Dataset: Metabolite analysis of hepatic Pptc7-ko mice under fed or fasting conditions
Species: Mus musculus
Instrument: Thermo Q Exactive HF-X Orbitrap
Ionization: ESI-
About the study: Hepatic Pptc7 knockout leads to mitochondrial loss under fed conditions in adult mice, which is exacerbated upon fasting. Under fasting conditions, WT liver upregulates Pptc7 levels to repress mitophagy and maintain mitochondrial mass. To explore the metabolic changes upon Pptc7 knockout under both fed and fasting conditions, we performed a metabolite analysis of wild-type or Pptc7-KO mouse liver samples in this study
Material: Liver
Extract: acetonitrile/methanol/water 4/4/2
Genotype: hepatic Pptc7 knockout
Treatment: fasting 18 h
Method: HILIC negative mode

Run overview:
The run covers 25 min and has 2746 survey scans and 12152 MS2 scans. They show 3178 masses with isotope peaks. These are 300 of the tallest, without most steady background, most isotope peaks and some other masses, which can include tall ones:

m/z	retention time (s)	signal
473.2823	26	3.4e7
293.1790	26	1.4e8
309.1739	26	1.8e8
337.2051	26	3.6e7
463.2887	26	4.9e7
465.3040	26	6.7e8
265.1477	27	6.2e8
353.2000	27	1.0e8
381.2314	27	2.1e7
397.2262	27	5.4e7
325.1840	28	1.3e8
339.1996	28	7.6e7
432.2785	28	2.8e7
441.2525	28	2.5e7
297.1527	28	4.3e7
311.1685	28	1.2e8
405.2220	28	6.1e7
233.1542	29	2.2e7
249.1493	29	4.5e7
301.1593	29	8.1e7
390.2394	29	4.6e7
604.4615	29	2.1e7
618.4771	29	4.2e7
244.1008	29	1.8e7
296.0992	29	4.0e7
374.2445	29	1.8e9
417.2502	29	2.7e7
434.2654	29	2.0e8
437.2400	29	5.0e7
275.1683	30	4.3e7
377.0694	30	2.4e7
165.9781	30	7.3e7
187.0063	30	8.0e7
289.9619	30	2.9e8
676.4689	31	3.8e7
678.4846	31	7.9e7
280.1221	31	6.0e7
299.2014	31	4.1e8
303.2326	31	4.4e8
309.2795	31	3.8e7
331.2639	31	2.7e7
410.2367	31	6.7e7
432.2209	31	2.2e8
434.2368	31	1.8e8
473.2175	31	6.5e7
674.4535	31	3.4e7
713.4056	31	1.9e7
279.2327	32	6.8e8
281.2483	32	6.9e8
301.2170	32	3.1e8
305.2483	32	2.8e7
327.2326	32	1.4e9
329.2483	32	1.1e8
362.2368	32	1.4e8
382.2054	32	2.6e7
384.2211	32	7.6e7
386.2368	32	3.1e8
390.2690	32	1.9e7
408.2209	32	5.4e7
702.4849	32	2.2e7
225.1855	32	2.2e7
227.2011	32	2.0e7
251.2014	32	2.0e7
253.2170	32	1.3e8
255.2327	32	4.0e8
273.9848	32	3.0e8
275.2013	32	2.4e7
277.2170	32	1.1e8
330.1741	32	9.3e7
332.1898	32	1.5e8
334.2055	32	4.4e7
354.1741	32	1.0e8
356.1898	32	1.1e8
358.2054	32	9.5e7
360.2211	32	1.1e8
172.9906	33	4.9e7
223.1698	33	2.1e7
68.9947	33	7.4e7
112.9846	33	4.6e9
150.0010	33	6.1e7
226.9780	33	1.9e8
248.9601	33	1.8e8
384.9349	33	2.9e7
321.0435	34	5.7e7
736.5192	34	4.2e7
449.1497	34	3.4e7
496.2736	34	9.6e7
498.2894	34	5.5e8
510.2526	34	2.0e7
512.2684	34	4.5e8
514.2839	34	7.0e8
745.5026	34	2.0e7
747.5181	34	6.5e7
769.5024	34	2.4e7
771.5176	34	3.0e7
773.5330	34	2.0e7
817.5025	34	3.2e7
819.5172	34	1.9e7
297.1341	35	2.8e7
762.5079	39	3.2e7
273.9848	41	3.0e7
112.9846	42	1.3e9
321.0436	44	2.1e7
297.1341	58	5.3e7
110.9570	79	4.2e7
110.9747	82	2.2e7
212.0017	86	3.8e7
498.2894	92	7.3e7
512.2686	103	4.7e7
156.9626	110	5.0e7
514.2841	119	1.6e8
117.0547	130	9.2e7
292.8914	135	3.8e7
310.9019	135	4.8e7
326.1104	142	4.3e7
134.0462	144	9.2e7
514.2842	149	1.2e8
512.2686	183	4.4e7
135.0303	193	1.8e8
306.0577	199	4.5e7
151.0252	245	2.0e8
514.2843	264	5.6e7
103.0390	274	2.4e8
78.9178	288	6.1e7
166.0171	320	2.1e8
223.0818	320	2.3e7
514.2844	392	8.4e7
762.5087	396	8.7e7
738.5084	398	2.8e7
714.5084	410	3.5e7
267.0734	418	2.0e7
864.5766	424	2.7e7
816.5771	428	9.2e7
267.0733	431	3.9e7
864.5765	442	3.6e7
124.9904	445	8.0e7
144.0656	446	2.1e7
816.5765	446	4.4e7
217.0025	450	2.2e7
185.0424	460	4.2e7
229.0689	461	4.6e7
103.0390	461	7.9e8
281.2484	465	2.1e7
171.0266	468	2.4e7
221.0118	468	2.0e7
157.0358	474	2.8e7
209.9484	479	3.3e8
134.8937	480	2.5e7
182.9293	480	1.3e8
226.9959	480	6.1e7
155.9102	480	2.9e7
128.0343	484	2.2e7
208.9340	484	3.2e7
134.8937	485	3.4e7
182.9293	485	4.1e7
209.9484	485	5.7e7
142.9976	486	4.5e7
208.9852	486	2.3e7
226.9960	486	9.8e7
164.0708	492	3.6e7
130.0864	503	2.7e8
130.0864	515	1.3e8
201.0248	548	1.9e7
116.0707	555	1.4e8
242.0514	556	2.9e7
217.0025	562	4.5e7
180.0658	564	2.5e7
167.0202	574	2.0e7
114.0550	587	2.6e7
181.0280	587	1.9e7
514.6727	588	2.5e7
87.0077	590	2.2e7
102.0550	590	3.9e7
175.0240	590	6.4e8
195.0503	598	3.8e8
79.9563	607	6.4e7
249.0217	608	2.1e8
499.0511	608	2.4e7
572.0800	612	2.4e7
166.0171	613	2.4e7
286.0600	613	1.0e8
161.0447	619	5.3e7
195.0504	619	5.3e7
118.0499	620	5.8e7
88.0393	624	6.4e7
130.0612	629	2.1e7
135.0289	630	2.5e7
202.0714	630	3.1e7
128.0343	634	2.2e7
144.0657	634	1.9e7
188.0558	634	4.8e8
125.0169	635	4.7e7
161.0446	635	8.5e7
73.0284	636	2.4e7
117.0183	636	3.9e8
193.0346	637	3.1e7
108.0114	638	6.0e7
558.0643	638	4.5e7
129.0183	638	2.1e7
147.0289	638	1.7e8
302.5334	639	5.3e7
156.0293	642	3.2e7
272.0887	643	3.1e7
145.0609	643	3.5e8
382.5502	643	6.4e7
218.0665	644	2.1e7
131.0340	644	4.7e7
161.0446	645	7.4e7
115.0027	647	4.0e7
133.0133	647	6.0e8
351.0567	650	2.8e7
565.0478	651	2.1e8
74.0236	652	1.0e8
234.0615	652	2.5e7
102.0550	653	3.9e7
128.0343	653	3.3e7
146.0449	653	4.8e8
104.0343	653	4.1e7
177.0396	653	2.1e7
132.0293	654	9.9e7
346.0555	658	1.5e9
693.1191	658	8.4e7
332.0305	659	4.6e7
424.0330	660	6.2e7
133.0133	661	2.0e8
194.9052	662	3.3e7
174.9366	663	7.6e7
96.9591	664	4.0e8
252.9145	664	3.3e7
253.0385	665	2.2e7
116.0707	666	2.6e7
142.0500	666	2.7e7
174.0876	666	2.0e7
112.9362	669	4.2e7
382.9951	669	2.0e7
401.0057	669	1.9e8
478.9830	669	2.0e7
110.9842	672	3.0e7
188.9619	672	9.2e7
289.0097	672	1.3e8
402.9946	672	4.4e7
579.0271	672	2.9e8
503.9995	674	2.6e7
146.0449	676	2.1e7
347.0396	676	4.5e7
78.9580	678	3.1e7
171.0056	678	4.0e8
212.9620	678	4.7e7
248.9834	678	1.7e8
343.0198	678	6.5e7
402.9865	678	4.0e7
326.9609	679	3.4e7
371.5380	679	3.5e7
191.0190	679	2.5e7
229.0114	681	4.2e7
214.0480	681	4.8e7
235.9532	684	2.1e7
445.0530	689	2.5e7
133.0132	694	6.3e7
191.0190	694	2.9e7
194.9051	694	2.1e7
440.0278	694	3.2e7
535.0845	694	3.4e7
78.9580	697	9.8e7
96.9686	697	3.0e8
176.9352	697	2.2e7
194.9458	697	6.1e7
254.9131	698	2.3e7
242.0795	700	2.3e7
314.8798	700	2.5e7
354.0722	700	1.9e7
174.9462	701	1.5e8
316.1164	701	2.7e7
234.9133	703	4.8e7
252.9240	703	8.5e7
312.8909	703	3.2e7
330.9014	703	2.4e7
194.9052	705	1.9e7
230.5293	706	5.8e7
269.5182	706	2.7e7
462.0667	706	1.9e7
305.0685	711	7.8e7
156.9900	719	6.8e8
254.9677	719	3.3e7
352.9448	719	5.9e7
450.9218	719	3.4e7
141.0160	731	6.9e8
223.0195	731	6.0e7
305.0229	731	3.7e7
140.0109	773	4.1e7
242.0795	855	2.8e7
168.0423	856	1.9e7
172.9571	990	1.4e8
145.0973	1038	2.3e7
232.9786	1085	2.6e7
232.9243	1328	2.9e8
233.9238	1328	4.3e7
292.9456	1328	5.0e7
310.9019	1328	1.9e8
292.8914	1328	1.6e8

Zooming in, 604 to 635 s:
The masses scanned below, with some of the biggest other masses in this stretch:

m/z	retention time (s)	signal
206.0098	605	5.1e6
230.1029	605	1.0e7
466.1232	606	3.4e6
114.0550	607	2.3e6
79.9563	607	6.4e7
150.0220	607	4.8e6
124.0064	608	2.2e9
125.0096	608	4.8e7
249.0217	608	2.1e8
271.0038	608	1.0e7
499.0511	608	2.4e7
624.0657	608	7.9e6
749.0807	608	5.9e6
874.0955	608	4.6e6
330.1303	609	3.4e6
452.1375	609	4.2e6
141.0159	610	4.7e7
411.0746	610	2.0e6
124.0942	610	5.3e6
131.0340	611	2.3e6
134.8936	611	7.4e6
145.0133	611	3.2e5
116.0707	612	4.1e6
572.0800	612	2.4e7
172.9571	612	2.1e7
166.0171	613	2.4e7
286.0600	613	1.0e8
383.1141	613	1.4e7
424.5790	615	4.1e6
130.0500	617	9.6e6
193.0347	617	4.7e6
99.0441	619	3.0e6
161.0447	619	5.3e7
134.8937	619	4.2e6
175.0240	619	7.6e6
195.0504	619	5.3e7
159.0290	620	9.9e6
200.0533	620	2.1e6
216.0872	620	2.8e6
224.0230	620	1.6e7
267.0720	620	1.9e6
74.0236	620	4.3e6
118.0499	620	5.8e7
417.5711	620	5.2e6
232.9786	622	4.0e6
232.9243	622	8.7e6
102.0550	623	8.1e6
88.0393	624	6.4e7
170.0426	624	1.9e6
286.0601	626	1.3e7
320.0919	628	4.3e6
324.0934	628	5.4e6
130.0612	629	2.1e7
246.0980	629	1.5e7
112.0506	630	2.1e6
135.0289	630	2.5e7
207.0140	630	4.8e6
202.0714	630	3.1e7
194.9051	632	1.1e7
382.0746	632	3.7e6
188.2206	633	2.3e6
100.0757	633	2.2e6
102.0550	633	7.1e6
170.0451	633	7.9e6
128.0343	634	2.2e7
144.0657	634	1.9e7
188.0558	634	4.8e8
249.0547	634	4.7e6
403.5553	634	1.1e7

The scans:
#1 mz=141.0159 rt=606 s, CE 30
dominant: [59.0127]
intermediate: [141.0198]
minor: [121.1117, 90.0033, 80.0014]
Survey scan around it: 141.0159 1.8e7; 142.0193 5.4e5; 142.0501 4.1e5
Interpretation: Ion formula CH5N2O6-; adduct and structure open. Possibly formed in the source. Some main peaks are unassigned, so the spectrum may be mixed.

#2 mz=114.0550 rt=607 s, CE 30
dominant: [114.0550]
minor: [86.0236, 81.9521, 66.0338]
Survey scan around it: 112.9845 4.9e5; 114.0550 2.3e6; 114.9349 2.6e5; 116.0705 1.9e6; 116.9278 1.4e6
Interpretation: C5H8NO2-; most likely C5H9NO2 as [M-H]-. No structure assigned. Estimated probability 0.77.
Annotated peaks:
  114.0550 C5H8NO2- (precursor)
  86.0236 C3H4NO2-
  66.0338 C4H4N-

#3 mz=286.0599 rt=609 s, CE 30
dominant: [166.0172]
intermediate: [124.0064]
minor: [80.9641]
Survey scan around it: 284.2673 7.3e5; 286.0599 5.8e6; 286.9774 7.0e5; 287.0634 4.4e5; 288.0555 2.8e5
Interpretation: C8H16NO8S-; most likely C8H17NO8S as [M-H]-. No structure assigned. Estimated probability 0.75.
Annotated peaks:
  166.0172 C4H8NO4S-
  124.0064 C2H6NO3S-
Candidates for C8H17NO8S [M-H]-, with the chance of each:
  11% O=S(=O)(O)CCNC1OC(CO)C(O)C(O)C1O
  6% O=CC(NCCS(=O)(=O)O)C(O)C(O)C(O)CO (in silico)
  4% O=C(CNCCS(=O)(=O)O)C(O)C(O)C(O)CO
  79% something else

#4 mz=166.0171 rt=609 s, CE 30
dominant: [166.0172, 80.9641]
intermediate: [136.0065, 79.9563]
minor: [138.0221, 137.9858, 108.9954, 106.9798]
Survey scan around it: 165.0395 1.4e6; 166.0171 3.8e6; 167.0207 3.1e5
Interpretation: Comes out with scan 3, which has this ion among its fragments, so it may be a piece formed before the scan. Without that clue: [M-H]- of C4H9NO4S; best candidate, uncertain: 2-(2-oxoethylamino)ethanesulfonic acid, O=CCNCCS(=O)(=O)O. Estimated probability 0.61. Likely class: Organic sulfonic acids and derivatives.
Annotated peaks:
  166.0172 C4H8NO4S- (precursor)
  138.0221 C3H8NO3S-
  137.9858 C2H4NO4S-
  136.0065 C3H6NO3S-
  108.9954 C2H5O3S-
  80.9641 HO3S-
Candidates for C4H9NO4S [M-H]-, with the chance of each:
  61% 2-(2-oxoethylamino)ethanesulfonic acid, O=CCNCCS(=O)(=O)O
  12% 3-amino-4-oxobutane-1-sulfonic acid, NC(C=O)CCS(=O)(=O)O
  27% something else

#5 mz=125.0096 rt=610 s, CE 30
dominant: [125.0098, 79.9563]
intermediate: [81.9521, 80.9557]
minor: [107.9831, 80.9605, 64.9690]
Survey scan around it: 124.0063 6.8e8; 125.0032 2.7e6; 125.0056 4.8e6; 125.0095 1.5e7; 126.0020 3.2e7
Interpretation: Likely inorganic or metal-containing ion. Estimated probability 0.80.

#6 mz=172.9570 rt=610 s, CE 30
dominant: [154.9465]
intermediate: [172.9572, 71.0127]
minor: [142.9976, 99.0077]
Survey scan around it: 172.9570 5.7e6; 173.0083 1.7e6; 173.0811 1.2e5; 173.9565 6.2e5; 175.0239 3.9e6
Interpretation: Likely inorganic or metal-containing ion. Estimated probability 0.80.

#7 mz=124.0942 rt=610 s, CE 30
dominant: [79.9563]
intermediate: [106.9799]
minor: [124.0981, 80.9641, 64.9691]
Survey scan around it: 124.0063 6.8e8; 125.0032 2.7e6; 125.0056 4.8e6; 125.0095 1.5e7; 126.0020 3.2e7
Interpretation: Likely inorganic or metal-containing ion. Estimated probability 0.80. The spectrum may be mixed.

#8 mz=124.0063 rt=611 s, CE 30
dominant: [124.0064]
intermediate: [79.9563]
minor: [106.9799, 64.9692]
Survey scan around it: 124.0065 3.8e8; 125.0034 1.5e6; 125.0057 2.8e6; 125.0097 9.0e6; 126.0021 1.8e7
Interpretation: Likely inorganic or metal-containing ion. Estimated probability 0.80.

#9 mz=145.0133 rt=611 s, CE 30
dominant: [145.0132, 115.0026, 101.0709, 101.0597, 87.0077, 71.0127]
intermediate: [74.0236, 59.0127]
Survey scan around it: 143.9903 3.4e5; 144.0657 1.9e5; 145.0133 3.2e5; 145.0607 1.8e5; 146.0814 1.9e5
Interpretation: Ion formula C5H5O5-; adduct and structure open. Estimated probability 1.00.
Annotated peaks:
  145.0132 C5H5O5- (precursor)
  115.0026 C4H3O4-
  87.0077 C3H3O3-
  71.0127 C3H3O2-
  59.0127 C2H3O2-

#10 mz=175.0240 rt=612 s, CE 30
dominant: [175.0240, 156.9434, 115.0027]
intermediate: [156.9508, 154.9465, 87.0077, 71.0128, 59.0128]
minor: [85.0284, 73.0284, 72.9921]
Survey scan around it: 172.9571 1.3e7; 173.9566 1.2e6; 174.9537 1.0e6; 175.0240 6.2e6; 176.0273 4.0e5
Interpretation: Ion formula C6H7O6-; adduct and structure open. Estimated probability 1.00.
Annotated peaks:
  175.0240 C6H7O6- (precursor)
  115.0027 C4H3O4-
  87.0077 C3H3O3-
  71.0128 C3H3O2-
  59.0128 C2H3O2-

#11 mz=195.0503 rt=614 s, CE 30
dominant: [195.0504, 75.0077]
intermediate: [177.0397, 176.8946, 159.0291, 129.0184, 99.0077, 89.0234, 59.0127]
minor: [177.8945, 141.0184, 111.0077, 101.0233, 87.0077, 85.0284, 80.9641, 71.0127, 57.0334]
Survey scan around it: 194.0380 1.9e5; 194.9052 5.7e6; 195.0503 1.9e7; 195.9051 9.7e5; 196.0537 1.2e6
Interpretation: Tentative: Gluconic acid (C6H12O7, [M-H]-), O=C(O)C(O)C(O)C(O)C(O)CO, or a close isomer. Stereochemistry is not determined.
Annotated peaks:
  195.0504 C6H11O7- (precursor)
  177.0397 C6H9O6-
  159.0291 C6H7O5-
  141.0184 C6H5O4-
  129.0184 C5H5O4-
  111.0077 C5H3O3-
  101.0233 C4H5O3-
  99.0077 C4H3O3-
  89.0234 C3H5O3-
  87.0077 C3H3O3-
  85.0284 C4H5O2-
  75.0077 C2H3O3-
  71.0127 C3H3O2-
  59.0127 C2H3O2-
  57.0334 C3H5O-

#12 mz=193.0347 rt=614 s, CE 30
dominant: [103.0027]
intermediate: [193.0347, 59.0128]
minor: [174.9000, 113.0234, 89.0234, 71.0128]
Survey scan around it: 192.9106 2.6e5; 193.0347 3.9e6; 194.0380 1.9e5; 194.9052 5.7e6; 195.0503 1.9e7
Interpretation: Ion formula C6H9O7-; adduct and structure open. Estimated probability 0.98.
Annotated peaks:
  193.0347 C6H9O7- (precursor)
  103.0027 C3H3O4-
  59.0128 C2H3O2-

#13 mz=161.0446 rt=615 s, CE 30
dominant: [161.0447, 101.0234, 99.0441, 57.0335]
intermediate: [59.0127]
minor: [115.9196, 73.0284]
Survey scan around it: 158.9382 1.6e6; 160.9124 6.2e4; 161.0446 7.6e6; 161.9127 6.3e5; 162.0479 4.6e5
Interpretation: Ion formula C6H9O5-; adduct and structure open. Possibly formed in the source. Estimated probability 1.00.
Annotated peaks:
  161.0447 C6H9O5- (precursor)
  101.0234 C4H5O3-
  99.0441 C5H7O2-
  59.0127 C2H3O2-
  57.0335 C3H5O-

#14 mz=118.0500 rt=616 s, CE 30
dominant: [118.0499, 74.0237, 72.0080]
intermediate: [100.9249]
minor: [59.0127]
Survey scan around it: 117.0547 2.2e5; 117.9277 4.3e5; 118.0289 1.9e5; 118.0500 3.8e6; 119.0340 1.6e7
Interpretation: [M-H]- of C4H9NO3: threonine, CC(O)C(N)C(=O)O. Estimated probability 0.93.
Annotated peaks:
  118.0499 C4H8NO3- (precursor)
  74.0237 C2H4NO2- glycinate
  72.0080 C2H2NO2-
Candidates for C4H9NO3 [M-H]-, with the chance of each:
  93% threonine, CC(O)C(N)C(=O)O
  7% something else

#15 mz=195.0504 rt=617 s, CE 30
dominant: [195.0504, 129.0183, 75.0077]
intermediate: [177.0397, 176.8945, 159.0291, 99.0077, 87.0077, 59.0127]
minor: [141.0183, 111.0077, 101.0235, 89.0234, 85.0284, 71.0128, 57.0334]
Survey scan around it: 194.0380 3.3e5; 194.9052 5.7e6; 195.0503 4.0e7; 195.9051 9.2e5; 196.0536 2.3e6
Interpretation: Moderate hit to Gluconic acid, O=C(O)C(O)C(O)C(O)C(O)CO; C6H12O7 as [M-H]-. The formula is firmer than the structure. No standard was run, so an isomer is possible.
Annotated peaks:
  195.0504 C6H11O7- (precursor)
  177.0397 C6H9O6-
  159.0291 C6H7O5-
  141.0183 C6H5O4-
  129.0183 C5H5O4-
  111.0077 C5H3O3-
  101.0235 C4H5O3-
  99.0077 C4H3O3-
  89.0234 C3H5O3-
  87.0077 C3H3O3-
  85.0284 C4H5O2-
  75.0077 C2H3O3-
  71.0128 C3H3O2-
  59.0127 C2H3O2-
  57.0334 C3H5O-

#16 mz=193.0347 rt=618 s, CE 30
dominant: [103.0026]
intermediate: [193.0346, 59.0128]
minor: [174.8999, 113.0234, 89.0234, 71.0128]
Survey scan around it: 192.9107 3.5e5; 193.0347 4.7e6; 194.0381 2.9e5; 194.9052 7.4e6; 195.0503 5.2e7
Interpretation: Ion formula C6H9O7-; adduct and structure open. Estimated probability 0.98.
Annotated peaks:
  193.0346 C6H9O7- (precursor)
  103.0026 C3H3O4-
  59.0128 C2H3O2-

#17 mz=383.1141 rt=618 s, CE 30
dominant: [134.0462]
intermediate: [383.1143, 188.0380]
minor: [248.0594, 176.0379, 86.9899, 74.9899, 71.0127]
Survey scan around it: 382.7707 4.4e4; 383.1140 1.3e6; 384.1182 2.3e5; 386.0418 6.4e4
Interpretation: Putatively S-adenosylhomocysteine (C14H20N6O5S, [M-H]-): Nc1ncnc2c1ncn2C1OC(CSCCC(N)C(=O)O)C(O)C1O Stereochemistry is not determined.
Annotated peaks:
  383.1143 C14H19N6O5S- (precursor)
  188.0380 C7H10NO3S-
  176.0379 C6H10NO3S-
  134.0462 C5H4N5- deprotonated adenine
  86.9899 C3H3OS-
  74.9899 C2H3OS-
  71.0127 C3H3O2-

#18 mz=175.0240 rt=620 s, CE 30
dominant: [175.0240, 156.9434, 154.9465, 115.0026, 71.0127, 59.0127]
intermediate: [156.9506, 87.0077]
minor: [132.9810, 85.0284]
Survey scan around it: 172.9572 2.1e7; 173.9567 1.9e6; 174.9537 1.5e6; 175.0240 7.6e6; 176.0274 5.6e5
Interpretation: Ion formula C6H7O6-; adduct and structure open. Estimated probability 1.00. Likely class: Dihydrofurans.
Annotated peaks:
  175.0240 C6H7O6- (precursor)
  115.0026 C4H3O4-
  87.0077 C3H3O3-
  71.0127 C3H3O2-
  59.0127 C2H3O2-

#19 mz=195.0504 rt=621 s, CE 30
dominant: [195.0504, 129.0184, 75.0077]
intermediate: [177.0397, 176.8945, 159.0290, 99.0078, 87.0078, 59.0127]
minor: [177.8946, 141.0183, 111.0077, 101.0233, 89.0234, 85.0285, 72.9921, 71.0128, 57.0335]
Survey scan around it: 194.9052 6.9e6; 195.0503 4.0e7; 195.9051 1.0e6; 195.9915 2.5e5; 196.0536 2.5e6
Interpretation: Formula C6H12O7, ion [M-H]-. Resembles Gluconic acid (O=C(O)C(O)C(O)C(O)C(O)CO) but not peak for peak; possibly an isomer.
Annotated peaks:
  195.0504 C6H11O7- (precursor)
  177.0397 C6H9O6-
  159.0290 C6H7O5-
  141.0183 C6H5O4-
  129.0184 C5H5O4-
  111.0077 C5H3O3-
  101.0233 C4H5O3-
  99.0078 C4H3O3-
  89.0234 C3H5O3-
  87.0078 C3H3O3-
  85.0285 C4H5O2-
  75.0077 C2H3O3-
  72.9921 C2HO3-
  71.0128 C3H3O2-
  59.0127 C2H3O2-
  57.0335 C3H5O-

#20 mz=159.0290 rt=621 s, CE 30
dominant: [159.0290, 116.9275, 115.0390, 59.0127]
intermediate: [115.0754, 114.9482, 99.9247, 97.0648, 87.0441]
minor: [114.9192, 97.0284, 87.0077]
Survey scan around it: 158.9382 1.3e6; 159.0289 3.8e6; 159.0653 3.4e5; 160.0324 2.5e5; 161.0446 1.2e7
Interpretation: Elutes with scan 11, whose fragments include this mass, so it may be a piece formed before the scan. Going by this scan only: C6H8O5, seen as [M-H]-. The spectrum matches 2-oxoadipate, C(CCC(=O)O)C(=O)C(=O)O (MSI level 2).
Annotated peaks:
  159.0290 C6H7O5- (precursor)
  115.0390 C5H7O3-
  97.0284 C5H5O2-
  87.0441 C4H7O2- from *CCCC(=O)O
  87.0077 C3H3O3-
  59.0127 C2H3O2- acetate or sugar cross-ring ion

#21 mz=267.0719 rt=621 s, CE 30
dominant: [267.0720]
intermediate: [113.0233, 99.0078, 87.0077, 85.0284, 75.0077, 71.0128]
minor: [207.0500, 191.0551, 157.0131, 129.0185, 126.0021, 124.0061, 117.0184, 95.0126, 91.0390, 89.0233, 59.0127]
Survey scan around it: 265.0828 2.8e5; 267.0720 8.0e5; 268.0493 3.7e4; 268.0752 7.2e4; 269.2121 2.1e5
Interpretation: Ion formula C9H15O9-; adduct and structure open. Estimated probability 1.00.
Annotated peaks:
  267.0720 C9H15O9- (precursor)
  207.0500 C7H11O7-
  191.0551 C7H11O6-
  157.0131 C6H5O5-
  129.0185 C5H5O4-
  117.0184 C4H5O4-
  113.0233 C5H5O3-
  99.0078 C4H3O3-
  95.0126 C5H3O2-
  91.0390 C3H7O3-
  89.0233 C3H5O3-
  87.0077 C3H3O3-
  85.0284 C4H5O2-
  75.0077 C2H3O3-
  71.0128 C3H3O2-
  59.0127 C2H3O2-

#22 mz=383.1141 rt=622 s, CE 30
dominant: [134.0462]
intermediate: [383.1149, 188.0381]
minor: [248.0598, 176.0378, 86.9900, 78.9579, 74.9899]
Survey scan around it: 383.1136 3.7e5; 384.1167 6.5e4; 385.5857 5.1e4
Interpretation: S-adenosylhomocysteine, C14H20N6O5S, [M-H]-, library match (level 2). SMILES Nc1ncnc2c1ncn2C1OC(CSCCC(N)C(=O)O)C(O)C1O.
Annotated peaks:
  383.1149 C14H19N6O5S- (precursor)
  248.0598 C10H10N5OS-
  188.0381 C7H10NO3S-
  176.0378 C6H10NO3S-
  134.0462 C5H4N5- deprotonated adenine
  86.9900 C3H3OS-
  74.9899 C2H3OS-

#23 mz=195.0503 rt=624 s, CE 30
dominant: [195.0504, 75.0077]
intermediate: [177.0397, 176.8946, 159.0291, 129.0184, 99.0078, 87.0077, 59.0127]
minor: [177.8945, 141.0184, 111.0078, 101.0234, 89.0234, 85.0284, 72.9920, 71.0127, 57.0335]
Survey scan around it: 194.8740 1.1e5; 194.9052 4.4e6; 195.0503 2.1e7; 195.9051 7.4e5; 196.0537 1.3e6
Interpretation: C6H12O7, [M-H]-: Gluconic acid or an isomer (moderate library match). C(O)(C(O)C(=O)O)C(O)C(O)CO.
Annotated peaks:
  195.0504 C6H11O7- (precursor)
  177.0397 C6H9O6-
  159.0291 C6H7O5-
  141.0184 C6H5O4-
  129.0184 C5H5O4-
  111.0078 C5H3O3-
  101.0234 C4H5O3-
  99.0078 C4H3O3-
  89.0234 C3H5O3-
  87.0077 C3H3O3-
  85.0284 C4H5O2-
  75.0077 C2H3O3-
  72.9920 C2HO3-
  71.0127 C3H3O2-
  59.0127 C2H3O2-
  57.0335 C3H5O-

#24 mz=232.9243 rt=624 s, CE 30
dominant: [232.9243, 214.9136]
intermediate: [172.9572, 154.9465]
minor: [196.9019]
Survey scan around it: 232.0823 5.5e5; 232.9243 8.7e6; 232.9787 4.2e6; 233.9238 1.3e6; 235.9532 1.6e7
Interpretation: Likely inorganic or metal-containing ion. Estimated probability 0.80.

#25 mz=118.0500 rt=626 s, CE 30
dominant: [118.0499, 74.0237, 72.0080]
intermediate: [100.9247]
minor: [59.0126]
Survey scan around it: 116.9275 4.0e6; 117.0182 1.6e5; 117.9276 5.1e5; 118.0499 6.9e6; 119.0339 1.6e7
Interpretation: [M-H]- of C4H9NO3: threonine, CC(O)C(N)C(=O)O. Estimated probability 0.93. Likely class: Carboxylic acids and derivatives.
Annotated peaks:
  118.0499 C4H8NO3- (precursor)
  74.0237 C2H4NO2- glycinate
  72.0080 C2H2NO2-
Candidates for C4H9NO3 [M-H]-, with the chance of each:
  93% threonine, CC(O)C(N)C(=O)O
  7% something else

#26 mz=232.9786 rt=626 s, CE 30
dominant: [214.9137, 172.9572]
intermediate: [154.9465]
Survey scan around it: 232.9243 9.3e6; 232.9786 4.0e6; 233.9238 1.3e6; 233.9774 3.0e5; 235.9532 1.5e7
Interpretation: Likely inorganic or metal-containing ion. Estimated probability 0.80. The spectrum may be mixed.

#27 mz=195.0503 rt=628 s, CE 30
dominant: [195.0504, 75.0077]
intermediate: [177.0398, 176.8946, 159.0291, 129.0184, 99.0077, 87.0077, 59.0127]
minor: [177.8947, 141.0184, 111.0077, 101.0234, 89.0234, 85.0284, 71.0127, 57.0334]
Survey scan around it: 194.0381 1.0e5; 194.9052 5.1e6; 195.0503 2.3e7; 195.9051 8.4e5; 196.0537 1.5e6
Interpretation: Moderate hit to Gluconic acid, O=C(O)C(O)C(O)C(O)C(O)CO; C6H12O7 as [M-H]-. The formula is firmer than the structure. Isomers are not excluded.
Annotated peaks:
  195.0504 C6H11O7- (precursor)
  177.0398 C6H9O6-
  159.0291 C6H7O5-
  141.0184 C6H5O4-
  129.0184 C5H5O4-
  111.0077 C5H3O3-
  101.0234 C4H5O3-
  99.0077 C4H3O3-
  89.0234 C3H5O3-
  87.0077 C3H3O3-
  85.0284 C4H5O2-
  75.0077 C2H3O3-
  71.0127 C3H3O2-
  59.0127 C2H3O2-
  57.0334 C3H5O-

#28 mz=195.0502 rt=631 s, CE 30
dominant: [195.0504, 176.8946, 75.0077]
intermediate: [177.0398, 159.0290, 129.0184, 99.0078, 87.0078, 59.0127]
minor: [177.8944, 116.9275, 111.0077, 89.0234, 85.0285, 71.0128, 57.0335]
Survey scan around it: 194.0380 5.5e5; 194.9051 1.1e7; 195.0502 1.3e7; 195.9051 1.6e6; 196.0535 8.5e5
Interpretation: [M-H]- of C6H12O7; probably Gluconic acid, O=C(O)C(O)C(O)C(O)C(O)CO or a near isomer. Estimated probability 0.86. Likely class: Organooxygen compounds.
Annotated peaks:
  195.0504 C6H11O7- (precursor)
  177.0398 C6H9O6-
  159.0290 C6H7O5-
  129.0184 C5H5O4-
  99.0078 C4H3O3-
  87.0078 C3H3O3-
  85.0285 C4H5O2-
  75.0077 C2H3O3-
  71.0128 C3H3O2-
  59.0127 C2H3O2-

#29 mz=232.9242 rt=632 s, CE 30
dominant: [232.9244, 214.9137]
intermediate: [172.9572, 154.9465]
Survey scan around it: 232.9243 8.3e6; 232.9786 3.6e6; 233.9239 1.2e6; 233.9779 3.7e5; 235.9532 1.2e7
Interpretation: Likely inorganic or metal-containing ion. Estimated probability 0.80.

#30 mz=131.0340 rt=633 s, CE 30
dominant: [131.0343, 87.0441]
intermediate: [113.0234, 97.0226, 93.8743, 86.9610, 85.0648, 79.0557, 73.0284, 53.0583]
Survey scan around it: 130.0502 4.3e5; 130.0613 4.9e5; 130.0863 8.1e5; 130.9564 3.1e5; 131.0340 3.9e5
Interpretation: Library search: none. No formula scored well. Precursor loses H2O to 113.0234, CO2 to 87.0441.

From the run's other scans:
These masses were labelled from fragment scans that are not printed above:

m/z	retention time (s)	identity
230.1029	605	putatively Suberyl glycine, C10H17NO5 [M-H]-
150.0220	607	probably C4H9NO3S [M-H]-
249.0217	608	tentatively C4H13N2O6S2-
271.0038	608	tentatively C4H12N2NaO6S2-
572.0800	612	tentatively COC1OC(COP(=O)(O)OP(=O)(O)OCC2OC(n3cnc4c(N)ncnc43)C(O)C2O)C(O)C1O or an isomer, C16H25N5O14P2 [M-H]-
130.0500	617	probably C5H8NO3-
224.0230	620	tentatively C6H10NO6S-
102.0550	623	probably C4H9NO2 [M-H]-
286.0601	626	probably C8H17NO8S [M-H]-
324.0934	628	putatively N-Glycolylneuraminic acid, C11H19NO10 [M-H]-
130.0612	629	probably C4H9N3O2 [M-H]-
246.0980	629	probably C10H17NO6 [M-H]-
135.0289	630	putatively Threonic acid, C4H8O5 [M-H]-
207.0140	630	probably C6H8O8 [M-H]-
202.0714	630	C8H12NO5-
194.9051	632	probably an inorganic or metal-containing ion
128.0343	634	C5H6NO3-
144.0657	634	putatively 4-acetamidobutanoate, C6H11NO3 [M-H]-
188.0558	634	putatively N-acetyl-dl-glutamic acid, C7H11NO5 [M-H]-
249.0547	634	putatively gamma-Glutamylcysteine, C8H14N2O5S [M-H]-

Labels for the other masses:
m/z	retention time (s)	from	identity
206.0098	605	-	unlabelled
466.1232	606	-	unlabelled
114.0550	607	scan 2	probably C5H9NO2 [M-H]-
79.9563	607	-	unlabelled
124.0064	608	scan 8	probably an inorganic or metal-containing ion
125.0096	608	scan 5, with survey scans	probably an isotope peak of 124.0064
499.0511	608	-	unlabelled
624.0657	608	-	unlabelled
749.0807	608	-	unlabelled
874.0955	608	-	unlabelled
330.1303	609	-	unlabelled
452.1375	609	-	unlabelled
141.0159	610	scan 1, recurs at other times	probably CH5N2O6- (the spectrum may be mixed) (perhaps background, or a peak's tail)
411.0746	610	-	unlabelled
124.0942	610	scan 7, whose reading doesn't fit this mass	unlabelled
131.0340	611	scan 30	unlabelled
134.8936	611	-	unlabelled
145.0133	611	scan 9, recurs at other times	C5H5O5- (perhaps background, or a peak's tail)
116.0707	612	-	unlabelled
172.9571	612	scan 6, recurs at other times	probably an inorganic or metal-containing ion (perhaps background, or a peak's tail)
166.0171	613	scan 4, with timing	tentatively 2-(2-oxoethylamino)ethanesulfonic acid, C4H9NO4S [M-H]-, though it may just be an in-source fragment of the molecule that gives 286.0600 (C8H17NO8S)
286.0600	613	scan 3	probably C8H17NO8S [M-H]-
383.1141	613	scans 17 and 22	putatively S-adenosylhomocysteine, C14H20N6O5S [M-H]-
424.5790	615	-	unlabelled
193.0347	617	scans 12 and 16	C6H9O7-
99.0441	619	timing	probably an in-source fragment of the molecule that gives 161.0447 (C6H9O5-)
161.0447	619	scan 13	C6H9O5-
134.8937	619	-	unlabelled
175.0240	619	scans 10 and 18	C6H7O6-
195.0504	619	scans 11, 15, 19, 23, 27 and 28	likely Gluconic acid or an isomer, C6H12O7 [M-H]-
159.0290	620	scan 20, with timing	putatively 2-oxoadipate, C6H8O5 [M-H]-, though it may just be an in-source fragment of the molecule that gives 195.0504 (likely Gluconic acid or an isomer)
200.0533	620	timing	probably [M-H+CH3COONa]- of the molecule that gives 118.0499 (threonine)
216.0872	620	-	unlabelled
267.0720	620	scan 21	C9H15O9-
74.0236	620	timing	probably an in-source fragment of the molecule that gives 118.0499 (threonine)
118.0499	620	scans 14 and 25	threonine, C4H9NO3 [M-H]-
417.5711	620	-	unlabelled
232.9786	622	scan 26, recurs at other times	probably an inorganic or metal-containing ion (perhaps background, or a peak's tail)
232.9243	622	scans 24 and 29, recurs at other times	probably an inorganic or metal-containing ion (perhaps background, or a peak's tail)
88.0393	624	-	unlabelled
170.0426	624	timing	probably [M-H+HCOONa]- of the molecule that gives 102.0550 (C4H9NO2)
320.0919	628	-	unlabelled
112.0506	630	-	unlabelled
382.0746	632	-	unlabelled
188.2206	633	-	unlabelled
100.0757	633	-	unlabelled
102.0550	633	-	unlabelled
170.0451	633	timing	probably [M-H-H2O]- of the molecule that gives 188.0558 (putatively N-acetyl-dl-glutamic acid)
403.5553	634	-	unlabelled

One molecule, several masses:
- At 620 s, 3 masses probably come from one molecule, threonine (C4H9NO3): 118.0499 [M-H]-, 200.0533 [M-H+CH3COONa]- and 74.0236 fragment.
- At 623 s, 2 masses probably come from one molecule, C4H9NO2: 102.0550 [M-H]- and 170.0426 [M-H+HCOONa]-.
- At 634 s, 2 masses probably come from one molecule, putatively N-acetyl-dl-glutamic acid (C7H11NO5): 188.0558 [M-H]- and 170.0451 [M-H-H2O]-.